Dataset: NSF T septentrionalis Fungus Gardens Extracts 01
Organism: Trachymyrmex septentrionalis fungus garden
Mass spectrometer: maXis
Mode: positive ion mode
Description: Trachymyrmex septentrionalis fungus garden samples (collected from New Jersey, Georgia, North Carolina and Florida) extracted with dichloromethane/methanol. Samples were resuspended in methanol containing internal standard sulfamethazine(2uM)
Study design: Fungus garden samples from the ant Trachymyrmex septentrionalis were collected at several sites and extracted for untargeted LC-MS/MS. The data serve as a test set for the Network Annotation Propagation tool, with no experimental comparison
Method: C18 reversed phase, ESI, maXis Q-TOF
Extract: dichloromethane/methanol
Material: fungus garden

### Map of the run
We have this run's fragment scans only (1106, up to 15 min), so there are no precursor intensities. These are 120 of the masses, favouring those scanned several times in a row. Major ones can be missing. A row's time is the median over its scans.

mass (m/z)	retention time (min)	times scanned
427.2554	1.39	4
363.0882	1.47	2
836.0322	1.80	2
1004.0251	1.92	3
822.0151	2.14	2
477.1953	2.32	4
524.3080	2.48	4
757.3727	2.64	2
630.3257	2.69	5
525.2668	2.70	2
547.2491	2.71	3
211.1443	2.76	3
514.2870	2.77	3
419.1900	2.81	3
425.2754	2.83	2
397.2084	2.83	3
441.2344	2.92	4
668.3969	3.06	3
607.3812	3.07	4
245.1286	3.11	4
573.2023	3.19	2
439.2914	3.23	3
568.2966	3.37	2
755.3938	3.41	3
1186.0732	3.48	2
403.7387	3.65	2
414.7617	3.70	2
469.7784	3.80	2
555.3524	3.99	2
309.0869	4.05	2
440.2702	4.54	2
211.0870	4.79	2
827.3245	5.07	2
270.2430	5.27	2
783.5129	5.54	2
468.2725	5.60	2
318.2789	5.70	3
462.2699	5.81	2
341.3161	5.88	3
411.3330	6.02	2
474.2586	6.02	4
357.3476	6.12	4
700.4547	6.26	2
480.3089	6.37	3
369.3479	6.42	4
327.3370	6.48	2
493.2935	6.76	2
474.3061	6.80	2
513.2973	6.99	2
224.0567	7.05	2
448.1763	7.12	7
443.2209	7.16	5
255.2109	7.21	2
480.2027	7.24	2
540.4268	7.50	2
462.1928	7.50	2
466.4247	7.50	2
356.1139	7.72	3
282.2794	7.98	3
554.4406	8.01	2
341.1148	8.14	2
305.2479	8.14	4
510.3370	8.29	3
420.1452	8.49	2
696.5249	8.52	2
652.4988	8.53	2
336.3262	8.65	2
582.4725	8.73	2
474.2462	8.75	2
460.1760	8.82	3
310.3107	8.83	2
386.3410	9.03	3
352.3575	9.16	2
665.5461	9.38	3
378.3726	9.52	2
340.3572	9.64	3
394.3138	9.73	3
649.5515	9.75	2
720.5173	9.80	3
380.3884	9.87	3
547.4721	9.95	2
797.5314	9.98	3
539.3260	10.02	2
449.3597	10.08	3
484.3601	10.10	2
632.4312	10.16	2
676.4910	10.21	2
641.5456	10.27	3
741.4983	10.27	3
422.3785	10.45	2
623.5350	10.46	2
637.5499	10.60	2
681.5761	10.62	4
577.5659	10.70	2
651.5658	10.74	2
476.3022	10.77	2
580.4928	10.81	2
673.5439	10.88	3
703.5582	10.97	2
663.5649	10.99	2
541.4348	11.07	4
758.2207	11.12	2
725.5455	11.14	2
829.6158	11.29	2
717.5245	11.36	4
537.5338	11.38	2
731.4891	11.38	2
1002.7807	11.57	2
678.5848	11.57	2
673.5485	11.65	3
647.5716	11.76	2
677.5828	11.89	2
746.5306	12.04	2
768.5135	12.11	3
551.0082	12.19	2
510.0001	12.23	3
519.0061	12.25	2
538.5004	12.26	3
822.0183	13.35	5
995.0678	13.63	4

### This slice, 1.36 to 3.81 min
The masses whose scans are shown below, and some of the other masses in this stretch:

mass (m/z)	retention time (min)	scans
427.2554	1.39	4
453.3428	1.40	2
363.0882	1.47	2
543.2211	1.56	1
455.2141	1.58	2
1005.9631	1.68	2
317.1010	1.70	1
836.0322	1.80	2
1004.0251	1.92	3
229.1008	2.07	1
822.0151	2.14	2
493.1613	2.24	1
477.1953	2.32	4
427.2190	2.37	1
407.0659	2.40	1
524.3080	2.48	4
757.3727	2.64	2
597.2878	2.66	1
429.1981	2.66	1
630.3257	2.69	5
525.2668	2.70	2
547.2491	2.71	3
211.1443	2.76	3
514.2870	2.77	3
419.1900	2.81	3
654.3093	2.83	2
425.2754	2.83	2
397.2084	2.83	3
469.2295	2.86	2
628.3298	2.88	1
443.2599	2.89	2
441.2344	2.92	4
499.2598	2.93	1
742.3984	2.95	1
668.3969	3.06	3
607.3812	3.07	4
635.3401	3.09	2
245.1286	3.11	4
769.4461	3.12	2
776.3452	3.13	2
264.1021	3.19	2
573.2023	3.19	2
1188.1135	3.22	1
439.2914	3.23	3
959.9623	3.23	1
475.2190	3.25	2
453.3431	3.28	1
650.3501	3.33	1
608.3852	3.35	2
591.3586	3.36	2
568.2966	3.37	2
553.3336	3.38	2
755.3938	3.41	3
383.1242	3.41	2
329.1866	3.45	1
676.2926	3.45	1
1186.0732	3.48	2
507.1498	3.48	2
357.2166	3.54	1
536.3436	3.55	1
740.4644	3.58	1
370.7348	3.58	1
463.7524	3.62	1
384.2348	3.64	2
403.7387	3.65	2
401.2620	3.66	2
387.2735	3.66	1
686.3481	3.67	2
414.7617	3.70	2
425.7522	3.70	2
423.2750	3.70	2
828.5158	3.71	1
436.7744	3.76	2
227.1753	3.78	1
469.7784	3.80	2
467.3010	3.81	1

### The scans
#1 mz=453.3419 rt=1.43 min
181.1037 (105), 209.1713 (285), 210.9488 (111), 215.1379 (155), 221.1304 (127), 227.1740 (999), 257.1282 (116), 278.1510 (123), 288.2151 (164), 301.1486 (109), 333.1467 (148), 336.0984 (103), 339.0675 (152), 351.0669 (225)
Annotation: Best ion formula, uncertain: C24H45N4O4+. A better scan would help confirm this.

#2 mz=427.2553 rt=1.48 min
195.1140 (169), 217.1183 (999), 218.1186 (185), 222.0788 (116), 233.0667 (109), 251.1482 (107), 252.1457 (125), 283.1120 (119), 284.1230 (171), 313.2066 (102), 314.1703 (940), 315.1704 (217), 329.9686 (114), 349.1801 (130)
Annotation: Best ion formula, uncertain: C20H35N4O6+.
Annotated peaks: 315.1704 C18H23N2O3+; 314.1703 C14H24N3O5+; 313.2066 C11H29N4O6+; 284.1230 C12H18N3O5+; 252.1457 C13H20N2O3+•; 251.1482 C11H23O6+; 233.0667 C10H9N4O3+; 222.0788 C14H10N2O+•; 217.1183 C9H17N2O4+
Chance of each structure for C20H34N4O6 [M+H]+: CC(C)CC(N)C(=O)N1CCCC1C(=O)N1CCCC1C(=O)NC(C(=O)O)C(C)O (in silico): 0.11; none of these: 0.89

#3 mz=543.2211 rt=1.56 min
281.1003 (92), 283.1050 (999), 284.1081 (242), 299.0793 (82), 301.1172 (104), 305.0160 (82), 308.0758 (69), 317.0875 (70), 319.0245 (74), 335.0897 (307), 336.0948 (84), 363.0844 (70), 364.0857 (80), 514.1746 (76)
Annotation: Composition C28H32N4NaO6+; not identified further. Class: Carboxylic acids and derivatives.
Annotated peaks: 317.0875 C14H13N4O5+; 301.1172 C16H17N2O4+; 299.0793 C17H12N2NaO2+; 283.1050 C14H16N2NaO3+

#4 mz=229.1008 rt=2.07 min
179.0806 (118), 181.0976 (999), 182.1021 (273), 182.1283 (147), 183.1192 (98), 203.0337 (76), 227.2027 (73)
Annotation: Candidate ion formulas, none certain: C10H17N2O2S+ 0.10. Mass differences fit CH4S to 181.0976.

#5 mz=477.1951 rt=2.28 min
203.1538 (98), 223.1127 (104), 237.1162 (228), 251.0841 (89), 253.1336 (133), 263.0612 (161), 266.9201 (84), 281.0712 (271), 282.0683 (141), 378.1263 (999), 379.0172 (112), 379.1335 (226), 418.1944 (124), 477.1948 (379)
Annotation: Ion C20H30N4NaO8+, likely [M+Na]+ of C20H30N4O8; structure open. This ion alone may not settle the call.
Annotated peaks: 477.1948 C20H30N4NaO8+ precursor; 418.1944 C19H29N3NaO6+; 379.1335 C15H22N3NaO7+•; 378.1263 C15H21N3NaO7+; 282.0683 C9H13N3NaO6+; 263.0612 C7H11N4O7+; 253.1336 C16H17N2O+; 203.1538 C13H19N2+

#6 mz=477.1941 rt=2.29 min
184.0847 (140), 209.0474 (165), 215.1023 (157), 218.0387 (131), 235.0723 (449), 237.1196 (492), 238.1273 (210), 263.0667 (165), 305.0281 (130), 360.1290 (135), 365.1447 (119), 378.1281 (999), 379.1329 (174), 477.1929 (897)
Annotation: Best ion formula, uncertain: C20H30N4NaO8+. This ion alone may not settle the call.
Annotated peaks: 477.1929 C20H30N4NaO8+ precursor; 365.1447 C16H21N4O6+; 263.0667 C12H11N2O5+; 237.1196 C7H17N4O5+; 218.0387 C4H9N3NaO6+; 215.1023 C9H15N2O4+; 209.0474 C13H7NO2+•; 184.0847 C9H11N3Na+

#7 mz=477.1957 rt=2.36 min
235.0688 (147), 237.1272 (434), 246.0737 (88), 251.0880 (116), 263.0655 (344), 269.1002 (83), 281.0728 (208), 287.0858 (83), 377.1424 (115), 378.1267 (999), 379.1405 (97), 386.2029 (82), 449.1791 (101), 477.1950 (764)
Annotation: Best ion formula, uncertain: C20H30N4NaO8+. This ion alone may not settle the call.
Annotated peaks: 477.1950 C20H30N4NaO8+ precursor; 386.2029 C19H29N3NaO4+; 378.1267 C15H21N3NaO7+; 377.1424 C15H22N4NaO6+; 263.0655 C12H11N2O5+; 246.0737 C11H13NNaO4+; 237.1272 C17H17O+; 235.0688 C9H12N2NaO4+

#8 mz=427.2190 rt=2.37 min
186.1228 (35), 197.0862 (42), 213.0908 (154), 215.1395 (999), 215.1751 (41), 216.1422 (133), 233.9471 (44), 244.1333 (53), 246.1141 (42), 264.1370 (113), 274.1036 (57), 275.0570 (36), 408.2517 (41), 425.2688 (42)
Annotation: Best ion formula, uncertain: C19H31N4O7+.
Annotated peaks: 274.1036 C10H16N3O6+; 244.1333 C15H18NO2+; 215.1751 C11H23N2O2+; 215.1395 C10H19N2O3+; 213.0908 C14H13O2+

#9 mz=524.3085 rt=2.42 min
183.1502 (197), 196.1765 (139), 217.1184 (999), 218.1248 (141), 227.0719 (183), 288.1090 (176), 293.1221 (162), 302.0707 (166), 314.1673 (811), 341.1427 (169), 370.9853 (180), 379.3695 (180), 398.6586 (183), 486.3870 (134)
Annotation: Ion C25H42N5O7+, likely [M+H]+ of C25H41N5O7; structure open. Class: Polypeptides. A better scan would help confirm this.
Annotated peaks: 314.1673 C9H24N5O7+; 288.1090 C13H14N5O3+; 227.0719 C17H9N+•; 218.1248 C7H16N5O3+; 217.1184 C9H17N2O4+
Chance of each structure for C25H41N5O7 [M+H]+: CCC(C)C(NC(=O)C1CCCN1)C(=O)N1CCCC1C(=O)N1CCCC1C(=O)NC(C(=O)O)C(C)O (in silico): 0.15; CC(C)CC(NC(=O)C1CCCN1)C(=O)N1CCCC1C(=O)N1CCCC1C(=O)NC(C(=O)O)C(C)O (in silico): 0.07; none of these: 0.78

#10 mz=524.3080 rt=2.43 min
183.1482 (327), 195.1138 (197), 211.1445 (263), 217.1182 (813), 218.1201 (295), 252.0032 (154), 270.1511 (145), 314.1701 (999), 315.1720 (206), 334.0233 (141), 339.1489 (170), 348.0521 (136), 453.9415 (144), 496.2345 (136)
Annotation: Composition C25H42N5O7+; not identified further. A better scan would help confirm this.

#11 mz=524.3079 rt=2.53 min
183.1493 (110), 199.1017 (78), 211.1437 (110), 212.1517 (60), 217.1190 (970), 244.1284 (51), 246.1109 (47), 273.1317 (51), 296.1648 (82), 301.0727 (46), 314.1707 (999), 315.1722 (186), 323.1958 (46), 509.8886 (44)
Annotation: Ion C25H42N5O7+, likely [M+H]+ of C25H41N5O7; structure open.
Annotated peaks: 323.1958 C17H27N2O4+; 314.1707 C14H24N3O5+; 244.1284 C10H18N3O4+; 217.1190 C9H17N2O4+; 211.1437 C11H19N2O2+; 183.1493 C10H19N2O+
Chance of each structure for C25H41N5O7 [M+H]+: CCC(C)C(NC(=O)C1CCCN1)C(=O)N1CCCC1C(=O)N1CCCC1C(=O)NC(C(=O)O)C(C)O (in silico): 0.16; CC(C)CC(NC(=O)C1CCCN1)C(=O)N1CCCC1C(=O)N1CCCC1C(=O)NC(C(=O)O)C(C)O (in silico): 0.08; none of these: 0.76

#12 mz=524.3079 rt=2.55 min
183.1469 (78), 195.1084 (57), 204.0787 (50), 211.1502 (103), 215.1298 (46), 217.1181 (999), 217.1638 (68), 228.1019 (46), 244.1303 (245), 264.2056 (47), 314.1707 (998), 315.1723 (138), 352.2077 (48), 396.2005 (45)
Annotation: Ion C25H42N5O7+, likely [M+H]+ of C25H41N5O7; structure open. A better scan would help confirm this.
Annotated peaks: 396.2005 C20H30NO7+; 352.2077 C14H30N3O7+; 314.1707 C14H24N3O5+; 264.2056 C15H26N3O+; 228.1019 C14H14NO2+; 217.1181 C9H17N2O4+; 215.1298 C12H15N4+; 195.1084 C5H15N4O4+
Chance of each structure for C25H41N5O7 [M+H]+: CCC(C)C(NC(=O)C1CCCN1)C(=O)N1CCCC1C(=O)N1CCCC1C(=O)NC(C(=O)O)C(C)O (in silico): 0.15; CC(C)CC(NC(=O)C1CCCN1)C(=O)N1CCCC1C(=O)N1CCCC1C(=O)NC(C(=O)O)C(C)O (in silico): 0.07; none of these: 0.78

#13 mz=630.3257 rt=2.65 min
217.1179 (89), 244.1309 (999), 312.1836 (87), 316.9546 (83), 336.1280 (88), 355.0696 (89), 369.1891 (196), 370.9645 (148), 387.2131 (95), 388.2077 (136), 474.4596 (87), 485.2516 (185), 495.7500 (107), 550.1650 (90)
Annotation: Ion C30H44N7O8+, likely [M+H]+ of C30H43N7O8; structure open. Class: Polypeptides. A better scan would help confirm this.
Annotated peaks: 244.1309 C11H14N7+; 217.1179 C9H17N2O4+
Chance of each structure for C30H43N7O8 [M+H]+: NCCCCC(NC(=O)C1CCC(=O)N1)C(=O)NC(Cc1ccccc1)C(=O)N1CCCC1C(=O)NC(CCC(N)=O)C(=O)O (in silico): 0.19; none of these: 0.81

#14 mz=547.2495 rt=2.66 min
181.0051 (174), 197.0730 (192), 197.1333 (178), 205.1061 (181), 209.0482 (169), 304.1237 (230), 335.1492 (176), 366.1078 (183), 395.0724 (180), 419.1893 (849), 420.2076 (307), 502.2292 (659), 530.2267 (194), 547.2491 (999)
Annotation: Best ion formula, uncertain: C23H36N6NaO8+. This ion alone may not settle the call.
Annotated peaks: 547.2491 C23H36N6NaO8+ precursor; 502.2292 C22H33N5NaO7+; 335.1492 C18H23O6+

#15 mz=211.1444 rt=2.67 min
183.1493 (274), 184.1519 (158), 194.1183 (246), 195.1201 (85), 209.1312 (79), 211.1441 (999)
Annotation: Ion C11H19N2O2+, likely [M+H]+ of C11H18N2O2; structure open.
Annotated peaks: 211.1441 C11H19N2O2+ precursor; 194.1183 C11H16NO2+; 183.1493 C10H19N2O+
Chance of each structure for C11H18N2O2 [M+H]+: Cyclo(proline-leucine), CC(C)CC1NC(=O)C2CCCN2C1=O: 0.26; none of these: 0.74

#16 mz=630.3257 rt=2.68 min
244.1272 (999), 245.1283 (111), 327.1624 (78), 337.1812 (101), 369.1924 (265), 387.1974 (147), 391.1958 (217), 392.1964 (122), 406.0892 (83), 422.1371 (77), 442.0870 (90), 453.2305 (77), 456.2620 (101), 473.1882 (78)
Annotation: Ion C30H44N7O8+, likely [M+H]+ of C30H43N7O8; structure open. A better scan would help confirm this.
Annotated peaks: 392.1964 C23H26N3O3+; 387.1974 C15H27N6O6+; 369.1924 C20H25N4O3+; 337.1812 C11H25N6O6+; 327.1624 C9H23N6O7+; 244.1272 C8H16N6O3+•
Chance of each structure for C30H43N7O8 [M+H]+: NCCCCC(NC(=O)C1CCC(=O)N1)C(=O)NC(Cc1ccccc1)C(=O)N1CCCC1C(=O)NC(CCC(N)=O)C(=O)O (in silico): 0.19; none of these: 0.81

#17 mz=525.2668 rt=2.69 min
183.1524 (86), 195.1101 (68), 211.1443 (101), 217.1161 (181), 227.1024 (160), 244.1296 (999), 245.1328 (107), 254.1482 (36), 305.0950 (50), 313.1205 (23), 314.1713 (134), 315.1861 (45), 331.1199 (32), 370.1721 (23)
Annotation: Ion C23H37N6O8+, likely [M+H]+ of C23H36N6O8; structure open. A better scan would help confirm this.
Annotated peaks: 314.1713 C14H24N3O5+; 244.1296 C10H18N3O4+; 227.1024 C10H15N2O4+; 211.1443 C11H19N2O2+

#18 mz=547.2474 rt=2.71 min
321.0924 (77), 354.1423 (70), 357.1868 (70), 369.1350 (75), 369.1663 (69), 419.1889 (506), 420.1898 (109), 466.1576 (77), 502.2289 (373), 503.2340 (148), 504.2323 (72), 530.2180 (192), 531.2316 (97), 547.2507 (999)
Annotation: Comes out with scan 17, and the two masses fit one molecule, C23H36N6O8, as [M+H]+ there and [M+Na]+ here. That would make the ion C23H36N6NaO8+.
Annotated peaks: 547.2507 C23H36N6NaO8+ precursor; 531.2316 C23H34N5NaO8+•; 502.2289 C22H33N5NaO7+; 354.1423 C17H21N3NaO4+

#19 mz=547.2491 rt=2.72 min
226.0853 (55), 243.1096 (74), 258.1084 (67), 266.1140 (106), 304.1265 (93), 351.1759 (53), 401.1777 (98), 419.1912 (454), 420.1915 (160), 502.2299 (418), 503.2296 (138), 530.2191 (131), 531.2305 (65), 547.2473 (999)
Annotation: Elutes with scan 17, and the two masses fit one molecule, C23H36N6O8, as [M+H]+ there and [M+Na]+ here. The ion is then C23H36N6NaO8+.
Annotated peaks: 547.2473 C23H36N6NaO8+ precursor; 531.2305 C23H34N5NaO8+•; 530.2191 C23H33N5NaO8+; 304.1265 C13H19N3NaO4+; 258.1084 C10H16N3O5+; 226.0853 C14H12NO2+

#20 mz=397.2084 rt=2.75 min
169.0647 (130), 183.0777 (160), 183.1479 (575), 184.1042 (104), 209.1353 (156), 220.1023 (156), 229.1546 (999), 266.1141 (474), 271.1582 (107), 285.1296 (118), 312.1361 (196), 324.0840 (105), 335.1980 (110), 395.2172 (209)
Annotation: Best ion formula, uncertain: C18H29N4O6+.

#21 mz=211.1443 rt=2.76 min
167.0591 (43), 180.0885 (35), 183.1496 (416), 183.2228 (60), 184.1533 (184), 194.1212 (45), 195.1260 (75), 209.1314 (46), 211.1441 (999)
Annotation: Ion C11H19N2O2+, likely [M+H]+ of C11H18N2O2; structure open.
Annotated peaks: 211.1441 C11H19N2O2+ precursor; 195.1260 C11H17NO2+•; 183.1496 C10H19N2O+
Chance of each structure for C11H18N2O2 [M+H]+: Cyclo(proline-leucine), CC(C)CC1NC(=O)C2CCCN2C1=O: 0.19; none of these: 0.81

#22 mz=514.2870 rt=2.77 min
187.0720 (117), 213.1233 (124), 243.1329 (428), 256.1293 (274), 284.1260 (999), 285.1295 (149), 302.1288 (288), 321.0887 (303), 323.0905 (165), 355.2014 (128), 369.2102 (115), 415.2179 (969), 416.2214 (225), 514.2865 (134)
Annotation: Best ion formula, uncertain: C23H40N5O8+. A better scan would help confirm this.
Annotated peaks: 514.2865 C23H40N5O8+ precursor; 415.2179 C18H31N4O7+; 355.2014 C21H27N2O3+; 284.1260 C14H20O6+•; 256.1293 C11H18N3O4+; 243.1329 C11H19N2O4+; 213.1233 C10H17N2O3+; 187.0720 C7H11N2O4+

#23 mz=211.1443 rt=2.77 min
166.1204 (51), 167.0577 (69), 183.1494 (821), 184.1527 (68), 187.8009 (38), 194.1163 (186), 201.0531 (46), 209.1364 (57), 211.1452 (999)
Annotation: Ion C11H19N2O2+, likely [M+H]+ of C11H18N2O2; structure open.
Annotated peaks: 211.1452 C11H19N2O2+ precursor; 183.1494 C10H19N2O+
Chance of each structure for C11H18N2O2 [M+H]+: Cyclo(proline-leucine), CC(C)CC1NC(=O)C2CCCN2C1=O: 0.26; none of these: 0.74

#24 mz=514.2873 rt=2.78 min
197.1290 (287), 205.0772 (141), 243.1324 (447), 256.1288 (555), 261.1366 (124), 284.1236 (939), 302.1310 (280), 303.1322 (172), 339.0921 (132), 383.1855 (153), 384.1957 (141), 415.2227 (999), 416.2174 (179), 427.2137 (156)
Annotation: Best ion formula, uncertain: C23H40N5O8+. A better scan would help confirm this.
Annotated peaks: 416.2174 C22H30N3O5+; 415.2227 C21H29N5O4+•; 383.1855 C21H25N3O4+•; 303.1322 C13H21NO7+•; 302.1310 C7H20N5O8+; 284.1236 C12H18N3O5+; 261.1366 C15H19NO3+•; 256.1288 C11H18N3O4+; 243.1324 C9H17N5O3+•; 197.1290 C10H17N2O2+

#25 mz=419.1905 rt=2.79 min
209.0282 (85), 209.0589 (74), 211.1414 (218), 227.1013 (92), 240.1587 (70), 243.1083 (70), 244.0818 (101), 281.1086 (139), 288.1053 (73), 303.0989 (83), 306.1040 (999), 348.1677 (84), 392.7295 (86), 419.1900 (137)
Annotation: Best ion formula, uncertain: C18H28N4NaO6+. This ion alone may not settle the call.

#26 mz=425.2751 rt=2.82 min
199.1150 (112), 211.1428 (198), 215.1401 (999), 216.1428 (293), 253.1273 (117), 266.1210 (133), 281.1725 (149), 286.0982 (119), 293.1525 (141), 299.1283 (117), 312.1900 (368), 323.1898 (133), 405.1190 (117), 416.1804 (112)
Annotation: Best ion formula, uncertain: C21H37N4O5+. A better scan would help confirm this.

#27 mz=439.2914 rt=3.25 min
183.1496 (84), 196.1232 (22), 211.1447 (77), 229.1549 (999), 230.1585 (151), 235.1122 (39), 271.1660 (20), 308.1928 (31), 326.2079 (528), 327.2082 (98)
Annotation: Ion C22H39N4O5+, likely [M+H]+ of C22H38N4O5; structure open.
Annotated peaks: 326.2079 C16H28N3O4+; 229.1549 C11H21N2O3+; 211.1447 C11H19N2O2+; 183.1496 C10H19N2O+
Chance of each structure for C22H38N4O5 [M+H]+: CC(C)CC(N)C(=O)N1CCCC1C(=O)N1CCCC1C(=O)NC(CC(C)C)C(=O)O: 0.06; CCC(C)C(N)C(=O)N1CCCC1C(=O)N1CCCC1C(=O)NC(CC(C)C)C(=O)O (in silico): 0.05; CCC(C)C(N)C(=O)N1CCCC1C(=O)N1CCCC1C(=O)NC(C(=O)O)C(C)CC (in silico): 0.04; none of these: 0.85

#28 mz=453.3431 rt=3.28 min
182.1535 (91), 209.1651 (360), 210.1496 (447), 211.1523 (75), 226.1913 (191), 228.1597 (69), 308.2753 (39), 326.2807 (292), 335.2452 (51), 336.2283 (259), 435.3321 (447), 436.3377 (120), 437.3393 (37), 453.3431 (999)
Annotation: Composition C24H45N4O4+; not identified further. Class: Lactams.
Annotated peaks: 453.3431 C24H45N4O4+ precursor; 435.3321 C24H43N4O3+; 336.2283 C18H30N3O3+; 326.2807 C18H36N3O2+; 228.1597 C12H22NO3+; 226.1913 C12H24N3O+; 210.1496 C12H20NO2+; 209.1651 C12H21N2O+; 182.1535 C11H20NO+

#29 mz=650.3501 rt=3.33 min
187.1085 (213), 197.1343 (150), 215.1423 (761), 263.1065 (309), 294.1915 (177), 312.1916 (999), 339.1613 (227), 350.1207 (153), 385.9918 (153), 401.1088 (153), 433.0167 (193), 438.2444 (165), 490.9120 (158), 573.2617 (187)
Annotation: Best ion formula, uncertain: C30H48N7O9+. This ion alone may not settle the call.
Annotated peaks: 401.1088 C20H19NO8+•; 263.1065 C18H15O2+; 215.1423 C15H19O+; 187.1085 C8H15N2O3+

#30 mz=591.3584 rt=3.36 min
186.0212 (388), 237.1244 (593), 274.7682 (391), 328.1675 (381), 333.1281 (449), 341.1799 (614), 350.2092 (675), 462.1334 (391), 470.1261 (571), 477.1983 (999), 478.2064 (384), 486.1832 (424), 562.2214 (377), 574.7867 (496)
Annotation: Best ion formula, uncertain: C26H55O14+. This ion alone may not settle the call. Much of the strong signal is not assigned to this ion.

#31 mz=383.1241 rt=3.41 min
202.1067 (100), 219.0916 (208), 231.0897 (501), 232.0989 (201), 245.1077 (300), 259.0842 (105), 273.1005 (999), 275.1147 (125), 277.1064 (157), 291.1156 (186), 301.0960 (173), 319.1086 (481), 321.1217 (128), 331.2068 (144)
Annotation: Candidate ion formulas, none certain: C20H19N2O6+ 0.24. Mass differences fit CH2O2 + H2O to 319.1086.

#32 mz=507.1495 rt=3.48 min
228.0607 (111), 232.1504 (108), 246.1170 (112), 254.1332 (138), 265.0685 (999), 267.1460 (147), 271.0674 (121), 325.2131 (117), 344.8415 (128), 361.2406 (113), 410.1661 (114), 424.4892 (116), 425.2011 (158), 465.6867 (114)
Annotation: Best ion formula, uncertain: C24H20N8NaO4+. This ion alone may not settle the call.

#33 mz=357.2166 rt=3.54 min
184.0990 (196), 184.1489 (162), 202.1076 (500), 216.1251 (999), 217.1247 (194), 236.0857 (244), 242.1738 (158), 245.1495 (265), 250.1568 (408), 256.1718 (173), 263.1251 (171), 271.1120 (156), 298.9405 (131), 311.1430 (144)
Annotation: Best ion formula, uncertain: C21H29N2O3+. Much of the strong signal is not assigned to this ion.

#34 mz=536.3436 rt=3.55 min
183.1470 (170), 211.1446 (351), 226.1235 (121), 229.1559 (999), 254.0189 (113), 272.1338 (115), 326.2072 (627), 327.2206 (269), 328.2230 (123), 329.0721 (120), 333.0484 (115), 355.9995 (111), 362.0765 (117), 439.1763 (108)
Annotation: Best ion formula, uncertain: C27H46N5O6+.
Annotated peaks: 327.2206 C21H29NO2+•; 326.2072 C16H28N3O4+; 272.1338 C10H18N5O4+; 226.1235 C15H16NO+; 211.1446 C11H19N2O2+

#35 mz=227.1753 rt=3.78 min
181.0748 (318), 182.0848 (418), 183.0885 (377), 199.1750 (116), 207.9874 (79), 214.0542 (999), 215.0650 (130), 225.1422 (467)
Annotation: Best ion formula, uncertain: C12H23N2O2+. Much of the strong signal is not assigned to this ion.

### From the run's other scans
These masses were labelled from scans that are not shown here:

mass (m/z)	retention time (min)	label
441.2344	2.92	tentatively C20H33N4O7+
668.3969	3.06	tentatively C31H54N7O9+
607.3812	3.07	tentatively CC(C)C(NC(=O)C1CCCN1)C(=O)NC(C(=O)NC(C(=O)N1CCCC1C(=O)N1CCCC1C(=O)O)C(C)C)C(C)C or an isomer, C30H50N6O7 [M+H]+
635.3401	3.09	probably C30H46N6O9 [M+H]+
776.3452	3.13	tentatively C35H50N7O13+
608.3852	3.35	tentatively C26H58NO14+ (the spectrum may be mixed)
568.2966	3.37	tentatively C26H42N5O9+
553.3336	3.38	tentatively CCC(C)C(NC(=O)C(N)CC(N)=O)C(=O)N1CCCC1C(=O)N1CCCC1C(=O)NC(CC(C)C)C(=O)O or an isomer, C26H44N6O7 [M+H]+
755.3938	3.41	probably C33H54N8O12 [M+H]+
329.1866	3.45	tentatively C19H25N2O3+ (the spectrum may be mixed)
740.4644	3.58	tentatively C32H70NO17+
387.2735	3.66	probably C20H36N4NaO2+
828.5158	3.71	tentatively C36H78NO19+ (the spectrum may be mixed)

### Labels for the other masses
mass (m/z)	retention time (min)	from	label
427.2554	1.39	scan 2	tentatively C20H35N4O6+
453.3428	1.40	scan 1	tentatively C24H45N4O4+
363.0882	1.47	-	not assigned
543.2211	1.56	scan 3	C28H32N4NaO6+
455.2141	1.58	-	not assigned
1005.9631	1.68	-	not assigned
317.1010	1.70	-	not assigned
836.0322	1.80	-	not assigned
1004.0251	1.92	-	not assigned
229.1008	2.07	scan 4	not assigned
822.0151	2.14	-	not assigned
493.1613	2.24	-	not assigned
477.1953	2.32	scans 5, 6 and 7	probably C20H30N4O8 [M+Na]+
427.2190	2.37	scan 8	tentatively C19H31N4O7+
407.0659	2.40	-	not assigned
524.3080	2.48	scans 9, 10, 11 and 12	probably C25H41N5O7 [M+H]+
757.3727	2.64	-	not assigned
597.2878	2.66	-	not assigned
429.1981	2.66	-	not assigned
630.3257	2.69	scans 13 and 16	probably C30H43N7O8 [M+H]+
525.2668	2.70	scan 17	probably C23H36N6O8 [M+H]+
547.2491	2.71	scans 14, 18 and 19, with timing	probably [M+Na]+ of the molecule that gives 525.2668 (C23H36N6O8)
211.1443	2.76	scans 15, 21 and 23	probably C11H18N2O2 [M+H]+
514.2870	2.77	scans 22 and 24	tentatively C23H40N5O8+
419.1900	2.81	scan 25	tentatively C18H28N4NaO6+
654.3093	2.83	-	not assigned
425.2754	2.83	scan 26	tentatively C21H37N4O5+
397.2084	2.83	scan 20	tentatively C18H29N4O6+
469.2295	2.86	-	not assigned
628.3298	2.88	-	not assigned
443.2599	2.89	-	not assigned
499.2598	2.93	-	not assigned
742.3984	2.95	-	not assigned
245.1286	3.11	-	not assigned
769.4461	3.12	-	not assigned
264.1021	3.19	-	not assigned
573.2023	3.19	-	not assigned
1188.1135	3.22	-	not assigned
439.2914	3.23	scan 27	probably C22H38N4O5 [M+H]+
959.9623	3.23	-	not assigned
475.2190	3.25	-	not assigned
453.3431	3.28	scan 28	C24H45N4O4+
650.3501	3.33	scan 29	tentatively C30H48N7O9+
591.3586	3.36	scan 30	tentatively C26H55O14+ (the spectrum may be mixed)
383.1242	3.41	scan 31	not assigned
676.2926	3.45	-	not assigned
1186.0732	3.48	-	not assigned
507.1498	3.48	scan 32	tentatively C24H20N8NaO4+
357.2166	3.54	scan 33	tentatively C21H29N2O3+ (the spectrum may be mixed)
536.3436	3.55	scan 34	tentatively C27H46N5O6+
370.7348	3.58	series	probably an ethoxylated polymer, one of a series 44.026 Da apart in neutral mass
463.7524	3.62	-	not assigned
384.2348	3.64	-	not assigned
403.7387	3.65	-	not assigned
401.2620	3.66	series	probably an ethoxylated polymer, one of a series 44.026 Da apart in neutral mass
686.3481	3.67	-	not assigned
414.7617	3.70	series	probably an ethoxylated polymer, one of a series 44.026 Da apart in neutral mass
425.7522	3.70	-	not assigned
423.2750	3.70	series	probably an ethoxylated polymer, one of a series 44.026 Da apart in neutral mass
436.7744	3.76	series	probably an ethoxylated polymer, one of a series 44.026 Da apart in neutral mass
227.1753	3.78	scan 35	tentatively C12H23N2O2+ (the spectrum may be mixed)
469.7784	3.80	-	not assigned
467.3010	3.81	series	probably an ethoxylated polymer, one of a series 44.026 Da apart in neutral mass

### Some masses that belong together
- At 2.70 min, 2 masses probably come from one molecule, C23H36N6O8: 525.2668 [M+H]+ and 547.2491 [M+Na]+.